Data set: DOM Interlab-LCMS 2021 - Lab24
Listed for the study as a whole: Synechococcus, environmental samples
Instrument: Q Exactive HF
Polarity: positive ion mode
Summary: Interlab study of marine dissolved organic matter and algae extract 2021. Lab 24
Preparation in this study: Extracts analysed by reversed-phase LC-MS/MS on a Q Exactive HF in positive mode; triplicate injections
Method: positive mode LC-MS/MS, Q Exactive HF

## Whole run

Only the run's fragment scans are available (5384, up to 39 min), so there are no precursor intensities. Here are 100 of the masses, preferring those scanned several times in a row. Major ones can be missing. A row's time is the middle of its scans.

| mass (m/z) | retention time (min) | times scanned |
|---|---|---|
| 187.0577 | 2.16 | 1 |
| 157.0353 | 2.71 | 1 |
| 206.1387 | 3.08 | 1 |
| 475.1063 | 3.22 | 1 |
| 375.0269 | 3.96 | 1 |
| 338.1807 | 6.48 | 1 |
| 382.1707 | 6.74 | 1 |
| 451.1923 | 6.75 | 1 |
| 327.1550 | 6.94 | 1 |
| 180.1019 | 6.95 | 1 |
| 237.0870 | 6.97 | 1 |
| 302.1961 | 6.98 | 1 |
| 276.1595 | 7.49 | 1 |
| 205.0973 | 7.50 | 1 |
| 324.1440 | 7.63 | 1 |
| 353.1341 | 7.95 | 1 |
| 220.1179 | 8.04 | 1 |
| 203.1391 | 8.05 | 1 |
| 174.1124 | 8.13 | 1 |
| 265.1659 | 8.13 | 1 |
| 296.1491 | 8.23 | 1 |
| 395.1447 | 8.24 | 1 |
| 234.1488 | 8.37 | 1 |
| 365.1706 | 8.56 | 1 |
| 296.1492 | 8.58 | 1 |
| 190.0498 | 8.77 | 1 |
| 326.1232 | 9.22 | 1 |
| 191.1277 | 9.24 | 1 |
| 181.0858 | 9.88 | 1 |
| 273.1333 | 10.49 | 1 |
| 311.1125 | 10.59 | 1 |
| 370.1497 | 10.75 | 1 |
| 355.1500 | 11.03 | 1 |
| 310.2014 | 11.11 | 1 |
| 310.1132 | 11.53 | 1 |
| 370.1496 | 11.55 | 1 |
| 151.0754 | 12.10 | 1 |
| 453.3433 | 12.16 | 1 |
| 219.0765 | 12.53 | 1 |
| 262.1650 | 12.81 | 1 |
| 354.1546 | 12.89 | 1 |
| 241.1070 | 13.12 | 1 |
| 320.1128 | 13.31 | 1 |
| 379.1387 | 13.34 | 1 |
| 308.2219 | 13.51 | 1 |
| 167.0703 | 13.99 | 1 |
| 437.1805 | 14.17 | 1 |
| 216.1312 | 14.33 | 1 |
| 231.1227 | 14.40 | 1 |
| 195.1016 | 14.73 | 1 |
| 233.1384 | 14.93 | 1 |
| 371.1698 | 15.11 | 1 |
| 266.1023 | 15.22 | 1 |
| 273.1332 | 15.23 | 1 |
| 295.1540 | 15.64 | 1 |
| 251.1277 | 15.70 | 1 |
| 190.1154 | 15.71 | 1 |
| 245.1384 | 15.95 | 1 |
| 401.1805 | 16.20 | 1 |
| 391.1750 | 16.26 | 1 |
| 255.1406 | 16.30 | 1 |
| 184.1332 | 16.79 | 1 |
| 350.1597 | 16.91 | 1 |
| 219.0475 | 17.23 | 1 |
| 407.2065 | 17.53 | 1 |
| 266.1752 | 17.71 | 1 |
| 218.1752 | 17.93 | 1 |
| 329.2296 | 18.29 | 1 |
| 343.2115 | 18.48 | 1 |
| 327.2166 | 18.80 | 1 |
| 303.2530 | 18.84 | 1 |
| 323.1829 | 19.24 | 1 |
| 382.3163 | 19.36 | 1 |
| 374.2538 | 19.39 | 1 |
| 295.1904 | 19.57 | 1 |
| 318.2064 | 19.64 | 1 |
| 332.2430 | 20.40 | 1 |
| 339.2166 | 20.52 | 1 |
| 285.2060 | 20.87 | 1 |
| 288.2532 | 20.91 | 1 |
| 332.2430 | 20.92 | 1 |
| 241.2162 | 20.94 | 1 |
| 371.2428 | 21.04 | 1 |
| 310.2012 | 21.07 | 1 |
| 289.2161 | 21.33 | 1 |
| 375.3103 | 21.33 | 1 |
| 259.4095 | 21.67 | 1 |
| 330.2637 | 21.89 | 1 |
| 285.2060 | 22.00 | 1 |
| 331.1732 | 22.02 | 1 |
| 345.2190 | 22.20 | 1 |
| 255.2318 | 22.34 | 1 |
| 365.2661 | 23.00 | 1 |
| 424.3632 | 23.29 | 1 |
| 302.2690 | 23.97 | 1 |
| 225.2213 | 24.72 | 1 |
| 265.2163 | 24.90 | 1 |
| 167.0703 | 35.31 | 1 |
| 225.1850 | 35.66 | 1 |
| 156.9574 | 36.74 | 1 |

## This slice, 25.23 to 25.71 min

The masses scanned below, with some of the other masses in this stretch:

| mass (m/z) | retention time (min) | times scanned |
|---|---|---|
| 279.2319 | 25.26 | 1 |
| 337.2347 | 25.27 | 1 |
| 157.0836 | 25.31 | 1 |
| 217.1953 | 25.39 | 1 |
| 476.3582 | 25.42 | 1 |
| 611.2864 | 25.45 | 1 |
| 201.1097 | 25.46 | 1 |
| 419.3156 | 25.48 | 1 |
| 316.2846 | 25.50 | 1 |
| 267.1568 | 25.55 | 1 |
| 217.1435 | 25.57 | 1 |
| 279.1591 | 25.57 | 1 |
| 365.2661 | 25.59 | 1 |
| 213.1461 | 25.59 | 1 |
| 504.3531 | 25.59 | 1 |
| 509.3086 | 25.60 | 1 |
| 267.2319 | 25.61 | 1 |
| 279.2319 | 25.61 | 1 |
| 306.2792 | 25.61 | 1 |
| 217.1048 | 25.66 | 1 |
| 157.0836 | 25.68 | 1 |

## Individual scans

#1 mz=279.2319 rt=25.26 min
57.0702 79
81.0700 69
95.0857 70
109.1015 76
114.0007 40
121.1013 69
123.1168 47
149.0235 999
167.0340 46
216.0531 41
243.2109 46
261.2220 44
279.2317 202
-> The ion is C18H31O2+. Some main peaks are unassigned, so the spectrum may be mixed.

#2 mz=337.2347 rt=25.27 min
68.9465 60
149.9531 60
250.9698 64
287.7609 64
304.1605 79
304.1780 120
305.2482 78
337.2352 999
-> The ion is C18H34NaO4+. Another ion of the same compound would help confirm this.

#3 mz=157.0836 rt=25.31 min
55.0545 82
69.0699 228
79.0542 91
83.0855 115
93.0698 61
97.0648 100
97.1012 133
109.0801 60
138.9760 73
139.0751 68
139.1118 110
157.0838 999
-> Ion formula probably C6H14NaO3+. This scan alone may not settle the call.
Fragment ions:
- 55.0545 = C4H7+
- 69.0699 = C5H9+
- 79.0542 = C6H7+
- 83.0855 = C6H11+
- 97.0648 = C6H9O+
- 157.0838 = C6H14NaO3+ (precursor)

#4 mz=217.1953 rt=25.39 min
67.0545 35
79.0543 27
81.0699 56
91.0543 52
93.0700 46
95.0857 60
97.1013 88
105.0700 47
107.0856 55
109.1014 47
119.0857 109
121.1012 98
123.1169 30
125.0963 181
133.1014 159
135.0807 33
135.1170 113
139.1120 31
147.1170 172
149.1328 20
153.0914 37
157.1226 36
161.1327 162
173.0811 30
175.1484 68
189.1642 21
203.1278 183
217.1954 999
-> The ion is C16H25+.
Fragment ions:
- 67.0545 = C5H7+
- 79.0543 = C6H7+
- 81.0699 = C6H9+
- 91.0543 = C7H7+
- 93.0700 = C7H9+
- 95.0857 = C7H11+
- 97.1013 = C7H13+
- 105.0700 = C8H9+
- 107.0856 = C8H11+
- 109.1014 = C8H13+
- 119.0857 = C9H11+ loss of C7H14
- 121.1012 = C9H13+ loss of C7H12
- 123.1169 = C9H15+ loss of C7H10
- 133.1014 = C10H13+ loss of C6H12
- 135.1170 = C10H15+ loss of C6H10
- 147.1170 = C11H15+ loss of C5H10
- 149.1328 = C11H17+ loss of C5H8
- 161.1327 = C12H17+ loss of C4H8
- 175.1484 = C13H19+ loss of C3H6
- 189.1642 = C14H21+ loss of C2H4
- 217.1954 = C16H25+ (precursor)

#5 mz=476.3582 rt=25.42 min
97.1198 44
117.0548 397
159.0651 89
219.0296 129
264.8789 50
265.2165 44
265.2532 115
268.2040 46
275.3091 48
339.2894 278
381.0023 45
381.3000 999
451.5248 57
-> C25H50NO7+; most likely C25H46O7 as [M+NH4]+. No structure assigned.
Ranked candidates for C25H46O7 [M+NH4]+:
- CCCCCCCCCCCCCCCC(CC(=O)OC(CO)COC(C)=O)OC(C)=O: 0.09
- not listed: 0.91
Fragment ions:
- 117.0548 = C5H9O3+
- 159.0651 = C7H11O4+
- 265.2532 = C18H33O+
- 339.2894 = C21H39O3+
- 381.3000 = C23H41O4+

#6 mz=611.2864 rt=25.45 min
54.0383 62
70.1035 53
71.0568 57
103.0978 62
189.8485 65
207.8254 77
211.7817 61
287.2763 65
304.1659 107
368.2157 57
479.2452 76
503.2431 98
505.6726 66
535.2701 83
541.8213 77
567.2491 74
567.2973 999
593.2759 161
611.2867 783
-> C35H39N4O6+; most likely C35H38N4O6 as [M+H]+. No structure assigned. Class: Tetrapyrroles and derivatives.
Ranked candidates for C35H38N4O6 [M+H]+:
- CCC1c2cc3[nH]c4c(c3C)C(=O)C(C(=O)O)c4c3nc(cc4[nH]c(cc(n2)C1C)c(C(C)=O)c4C)C(C)C3CCC(=O)OC: 0.18
- not listed: 0.82
Fragment ions:
- 304.1659 = C16H22N3O3+
- 479.2452 = C30H31N4O2+
- 535.2701 = C33H35N4O3+ loss of C2H4O3
- 567.2491 = C34H35N2O6+ loss of CH4N2
- 567.2973 = C34H39N4O4+ loss of CO2
- 593.2759 = C35H37N4O5+ loss of H2O
- 611.2867 = C35H39N4O6+ (precursor)

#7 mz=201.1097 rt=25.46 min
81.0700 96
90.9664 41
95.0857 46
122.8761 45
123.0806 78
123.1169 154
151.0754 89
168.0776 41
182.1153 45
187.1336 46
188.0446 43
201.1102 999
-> Ion formula probably C8H18NaO4+. This spectrum alone may not be enough to confirm it.

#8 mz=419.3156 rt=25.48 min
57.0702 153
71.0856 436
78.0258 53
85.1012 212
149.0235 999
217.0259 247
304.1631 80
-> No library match. Ranked ion formulas (unconfirmed): C26H43O4+, score 0.81. If right, neutral C26H42O4, [M+H]+. Assuming C26H43O4+: fragment formulas: 149.0235 C8H5O3+, 85.1012 C6H13+, 71.0856 C5H11+, 57.0702 C4H9+.

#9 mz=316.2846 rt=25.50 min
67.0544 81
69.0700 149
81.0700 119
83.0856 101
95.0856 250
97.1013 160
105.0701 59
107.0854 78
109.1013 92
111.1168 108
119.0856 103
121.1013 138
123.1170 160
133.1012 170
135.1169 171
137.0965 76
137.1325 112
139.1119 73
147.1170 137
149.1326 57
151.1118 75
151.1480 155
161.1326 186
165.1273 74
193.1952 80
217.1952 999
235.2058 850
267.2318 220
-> C18H38NO3+; most likely C18H34O3 as [M+NH4]+. No structure assigned. Class: Fatty Acyls.
Fragment ions:
- 67.0544 = C5H7+
- 69.0700 = C5H9+
- 81.0700 = C6H9+
- 83.0856 = C6H11+
- 95.0856 = C7H11+
- 97.1013 = C7H13+
- 105.0701 = C8H9+
- 107.0854 = C8H11+
- 109.1013 = C8H13+
- 111.1168 = C8H15+
- 119.0856 = C9H11+
- 121.1013 = C9H13+
- 123.1170 = C9H15+
- 133.1012 = C10H13+
- 135.1169 = C10H15+
- 137.0965 = C9H13O+
- 137.1325 = C10H17+
- 139.1119 = C9H15O+
- 147.1170 = C11H15+
- 149.1326 = C11H17+
- 151.1118 = C10H15O+
- 151.1480 = C11H19+
- 161.1326 = C12H17+
- 165.1273 = C11H17O+
- 217.1952 = C16H25+
- 235.2058 = C16H27O+
- 267.2318 = C17H31O2+

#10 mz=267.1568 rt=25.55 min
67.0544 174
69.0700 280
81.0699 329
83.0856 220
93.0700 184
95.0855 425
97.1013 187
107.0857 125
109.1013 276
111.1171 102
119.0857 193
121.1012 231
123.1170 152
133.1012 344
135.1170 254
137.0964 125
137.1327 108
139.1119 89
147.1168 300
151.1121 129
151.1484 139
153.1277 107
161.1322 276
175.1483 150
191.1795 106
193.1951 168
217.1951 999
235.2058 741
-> Ion formula probably C13H24NaO4+. Another ion of the same compound would help confirm this.
Fragment ions:
- 67.0544 = C5H7+
- 69.0700 = C5H9+
- 81.0699 = C6H9+
- 83.0856 = C6H11+
- 93.0700 = C7H9+
- 95.0855 = C7H11+
- 97.1013 = C7H13+
- 107.0857 = C8H11+
- 109.1013 = C8H13+
- 111.1171 = C8H15+
- 119.0857 = C9H11+
- 121.1012 = C9H13+
- 123.1170 = C9H15+
- 133.1012 = C10H13+
- 135.1170 = C10H15+
- 137.0964 = C9H13O+
- 137.1327 = C10H17+
- 139.1119 = C9H15O+
- 147.1168 = C11H15+
- 151.1121 = C10H15O+
- 151.1484 = C11H19+
- 153.1277 = C10H17O+
- 161.1322 = C12H17+
- 175.1483 = C13H19+

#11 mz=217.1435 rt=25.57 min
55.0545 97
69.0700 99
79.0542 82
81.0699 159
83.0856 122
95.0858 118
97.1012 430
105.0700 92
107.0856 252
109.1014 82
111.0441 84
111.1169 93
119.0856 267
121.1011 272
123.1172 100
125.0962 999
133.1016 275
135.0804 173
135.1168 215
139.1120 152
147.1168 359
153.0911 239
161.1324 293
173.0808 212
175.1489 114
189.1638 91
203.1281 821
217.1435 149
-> C11H21O4+; most likely C11H20O4 as [M+H]+. No structure assigned.
Fragment ions:
- 55.0545 = C4H7+
- 69.0700 = C5H9+
- 79.0542 = C6H7+
- 81.0699 = C6H9+
- 83.0856 = C6H11+
- 95.0858 = C7H11+
- 97.1012 = C7H13+
- 105.0700 = C8H9+
- 107.0856 = C8H11+
- 109.1014 = C8H13+
- 111.0441 = C6H7O2+
- 111.1169 = C8H15+
- 119.0856 = C9H11+
- 121.1011 = C9H13+
- 123.1172 = C9H15+ loss of C2H6O4
- 125.0962 = C8H13O+ loss of C3H8O3
- 133.1016 = C10H13+
- 135.0804 = C9H11O+
- 135.1168 = C10H15+
- 139.1120 = C9H15O+ loss of C2H6O3
- 153.0911 = C9H13O2+
- 173.0808 = C8H13O4+ loss of C3H8
- 203.1281 = C10H19O4+ loss of CH2
- 217.1435 = C11H21O4+ (precursor)

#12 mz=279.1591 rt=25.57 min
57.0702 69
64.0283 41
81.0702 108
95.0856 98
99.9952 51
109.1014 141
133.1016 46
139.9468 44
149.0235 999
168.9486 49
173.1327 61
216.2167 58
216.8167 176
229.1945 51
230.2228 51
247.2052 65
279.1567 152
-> C16H23O4+; most likely C16H22O4 as [M+H]+. No structure assigned. Class: Benzene and substituted derivatives.
Fragment ions:
- 57.0702 = C4H9+
- 81.0702 = C6H9+
- 95.0856 = C7H11+
- 109.1014 = C8H13+
- 133.1016 = C10H13+
- 149.0235 = C8H5O3+
- 173.1327 = C13H17+
- 279.1567 = C16H23O4+ (precursor)

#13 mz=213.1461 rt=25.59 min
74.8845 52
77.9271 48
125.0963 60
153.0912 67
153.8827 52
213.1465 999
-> The ion is C10H22NaO3+. Another ion of the same compound would help confirm this.

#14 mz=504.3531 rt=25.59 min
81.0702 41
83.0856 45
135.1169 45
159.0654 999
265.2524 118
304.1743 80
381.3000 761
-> C26H50NO8+; most likely C26H46O8 as [M+NH4]+. No structure assigned.
Fragment ions:
- 81.0702 = C6H9+
- 83.0856 = C6H11+
- 135.1169 = C10H15+
- 159.0654 = C7H11O4+
- 265.2524 = C18H33O+
- 381.3000 = C23H41O4+

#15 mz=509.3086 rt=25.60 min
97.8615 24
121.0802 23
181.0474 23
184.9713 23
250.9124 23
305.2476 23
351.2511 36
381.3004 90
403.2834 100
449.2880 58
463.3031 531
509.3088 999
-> Elutes with scan 14, and the two masses fit one molecule, C26H46O8, as [M+NH4]+ there and [M+Na]+ here. That would make the ion C26H46NaO8+.
Fragment ions:
- 181.0474 = C7H10NaO4+
- 305.2476 = C20H33O2+
- 351.2511 = C19H36NaO4+
- 381.3004 = C23H41O4+
- 403.2834 = C25H39O4+
- 449.2880 = C24H42NaO6+ loss of C2H4O2
- 463.3031 = C25H44NaO6+ loss of CH2O2
- 509.3088 = C26H46NaO8+ (precursor)

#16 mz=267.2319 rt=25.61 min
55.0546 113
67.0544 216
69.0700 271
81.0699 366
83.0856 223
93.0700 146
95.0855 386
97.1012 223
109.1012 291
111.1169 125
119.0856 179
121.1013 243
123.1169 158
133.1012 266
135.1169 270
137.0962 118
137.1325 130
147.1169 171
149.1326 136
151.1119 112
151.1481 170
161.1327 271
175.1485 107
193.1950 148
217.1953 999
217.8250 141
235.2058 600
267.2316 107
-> Tentatively the lipid FA 16:1;O methyl ester (C17H32O3, [M+H-H2O]+).
Fragment ions:
- 55.0546 = C4H7+
- 67.0544 = C5H7+
- 69.0700 = C5H9+
- 81.0699 = C6H9+
- 83.0856 = C6H11+
- 93.0700 = C7H9+
- 95.0855 = C7H11+
- 97.1012 = C7H13+
- 109.1012 = C8H13+
- 111.1169 = C8H15+
- 119.0856 = C9H11+
- 121.1013 = C9H13+
- 123.1169 = C9H15+
- 133.1012 = C10H13+
- 135.1169 = C10H15+
- 137.0962 = C9H13O+
- 137.1325 = C10H17+
- 149.1326 = C11H17+
- 151.1119 = C10H15O+
- 151.1481 = C11H19+
- 193.1950 = C14H25+ loss of C3H6O2
- 217.1953 = C16H25+
- 235.2058 = C16H27O+ loss of CH4O
- 267.2316 = C17H31O2+ (precursor)

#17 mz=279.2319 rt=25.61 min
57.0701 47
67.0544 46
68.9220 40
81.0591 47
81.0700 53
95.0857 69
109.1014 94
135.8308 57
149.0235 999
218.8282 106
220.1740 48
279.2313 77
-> Ion formula probably C18H31O2+. This scan alone may not settle the call. Some main peaks are unassigned, so the spectrum may be mixed.

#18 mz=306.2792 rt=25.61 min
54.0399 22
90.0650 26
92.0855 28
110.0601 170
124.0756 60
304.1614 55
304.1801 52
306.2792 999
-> Likely 4-(tetradecylamino)phenol, CCCCCCCCCCCCCCNc1ccc(O)cc1 or a close isomer (C20H35NO, [M+H]+).
Ranked candidates for C20H35NO [M+H]+:
- 4-(tetradecylamino)phenol, CCCCCCCCCCCCCCNc1ccc(O)cc1: 0.45
- 4-(12-methyltridecylamino)phenol, CC(C)CCCCCCCCCCCNc1ccc(O)cc1: 0.09
- CCCCCCCCCCCCCNc1ccc(OC)cc1: 0.08
- not listed: 0.38
Fragment ions:
- 110.0601 = C6H8NO+
- 124.0756 = C7H10NO+
- 306.2792 = C20H36NO+ (precursor)

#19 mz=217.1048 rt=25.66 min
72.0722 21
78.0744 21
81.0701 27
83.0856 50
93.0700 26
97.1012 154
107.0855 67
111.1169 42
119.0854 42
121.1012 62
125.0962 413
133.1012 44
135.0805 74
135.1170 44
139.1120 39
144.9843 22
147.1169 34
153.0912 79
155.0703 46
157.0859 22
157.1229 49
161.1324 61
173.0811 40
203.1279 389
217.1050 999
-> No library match. No confident formula. By mass alone: 173.0811 C8H13O4+, 133.1012 C10H13+, 119.0854 C9H11+, 107.0855 C8H11+, 93.0700 C7H9+, 81.0701 C6H9+.

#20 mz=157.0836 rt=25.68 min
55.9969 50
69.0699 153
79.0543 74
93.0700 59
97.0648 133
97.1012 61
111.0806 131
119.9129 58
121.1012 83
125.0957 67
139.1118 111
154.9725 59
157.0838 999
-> Ion formula probably C6H14NaO3+. This spectrum alone may not be enough to confirm it.

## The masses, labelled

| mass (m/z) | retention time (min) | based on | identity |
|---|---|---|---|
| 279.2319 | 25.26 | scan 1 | probably C18H31O2+ (the spectrum may be mixed) |
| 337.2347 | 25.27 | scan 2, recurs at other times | probably C18H34NaO4+ (perhaps background, or a peak's tail) |
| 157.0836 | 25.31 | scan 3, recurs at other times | tentatively C6H14NaO3+ (perhaps background, or a peak's tail) |
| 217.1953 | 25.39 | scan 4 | C16H25+ |
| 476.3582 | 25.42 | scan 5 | probably C25H46O7 [M+NH4]+ |
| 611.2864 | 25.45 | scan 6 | probably C35H38N4O6 [M+H]+ |
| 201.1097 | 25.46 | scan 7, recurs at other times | tentatively C8H18NaO4+ (perhaps background, or a peak's tail) |
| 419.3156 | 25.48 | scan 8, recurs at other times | unknown (perhaps background, or a peak's tail) |
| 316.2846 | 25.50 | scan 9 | probably C18H34O3 [M+NH4]+ |
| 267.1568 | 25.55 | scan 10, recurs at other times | tentatively C13H24NaO4+ (perhaps background, or a peak's tail) |
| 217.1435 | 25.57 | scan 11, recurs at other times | probably C11H20O4 [M+H]+ (perhaps background, or a peak's tail) |
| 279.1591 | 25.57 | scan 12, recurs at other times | probably C16H22O4 [M+H]+ (perhaps background, or a peak's tail) |
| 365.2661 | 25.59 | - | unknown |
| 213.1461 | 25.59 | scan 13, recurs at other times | probably C10H22NaO3+ (perhaps background, or a peak's tail) |
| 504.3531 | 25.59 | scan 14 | probably C26H46O8 [M+NH4]+ |
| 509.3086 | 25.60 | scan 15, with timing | probably [M+Na]+ of the molecule that gives 504.3531 (C26H46O8) |
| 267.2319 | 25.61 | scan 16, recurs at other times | tentatively FA 16:1;O methyl ester, C17H32O3 [M+H-H2O]+ (perhaps background, or a peak's tail) |
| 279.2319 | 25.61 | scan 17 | tentatively C18H31O2+ (the spectrum may be mixed) |
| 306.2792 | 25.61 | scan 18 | likely 4-(tetradecylamino)phenol or an isomer, C20H35NO [M+H]+ |
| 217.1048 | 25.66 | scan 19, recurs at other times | unknown (perhaps background, or a peak's tail) |
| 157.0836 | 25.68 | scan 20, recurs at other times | tentatively C6H14NaO3+ (perhaps background, or a peak's tail) |

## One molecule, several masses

- At 25.59 min, 2 masses probably come from one molecule, C26H46O8: 504.3531 [M+NH4]+ and 509.3086 [M+Na]+.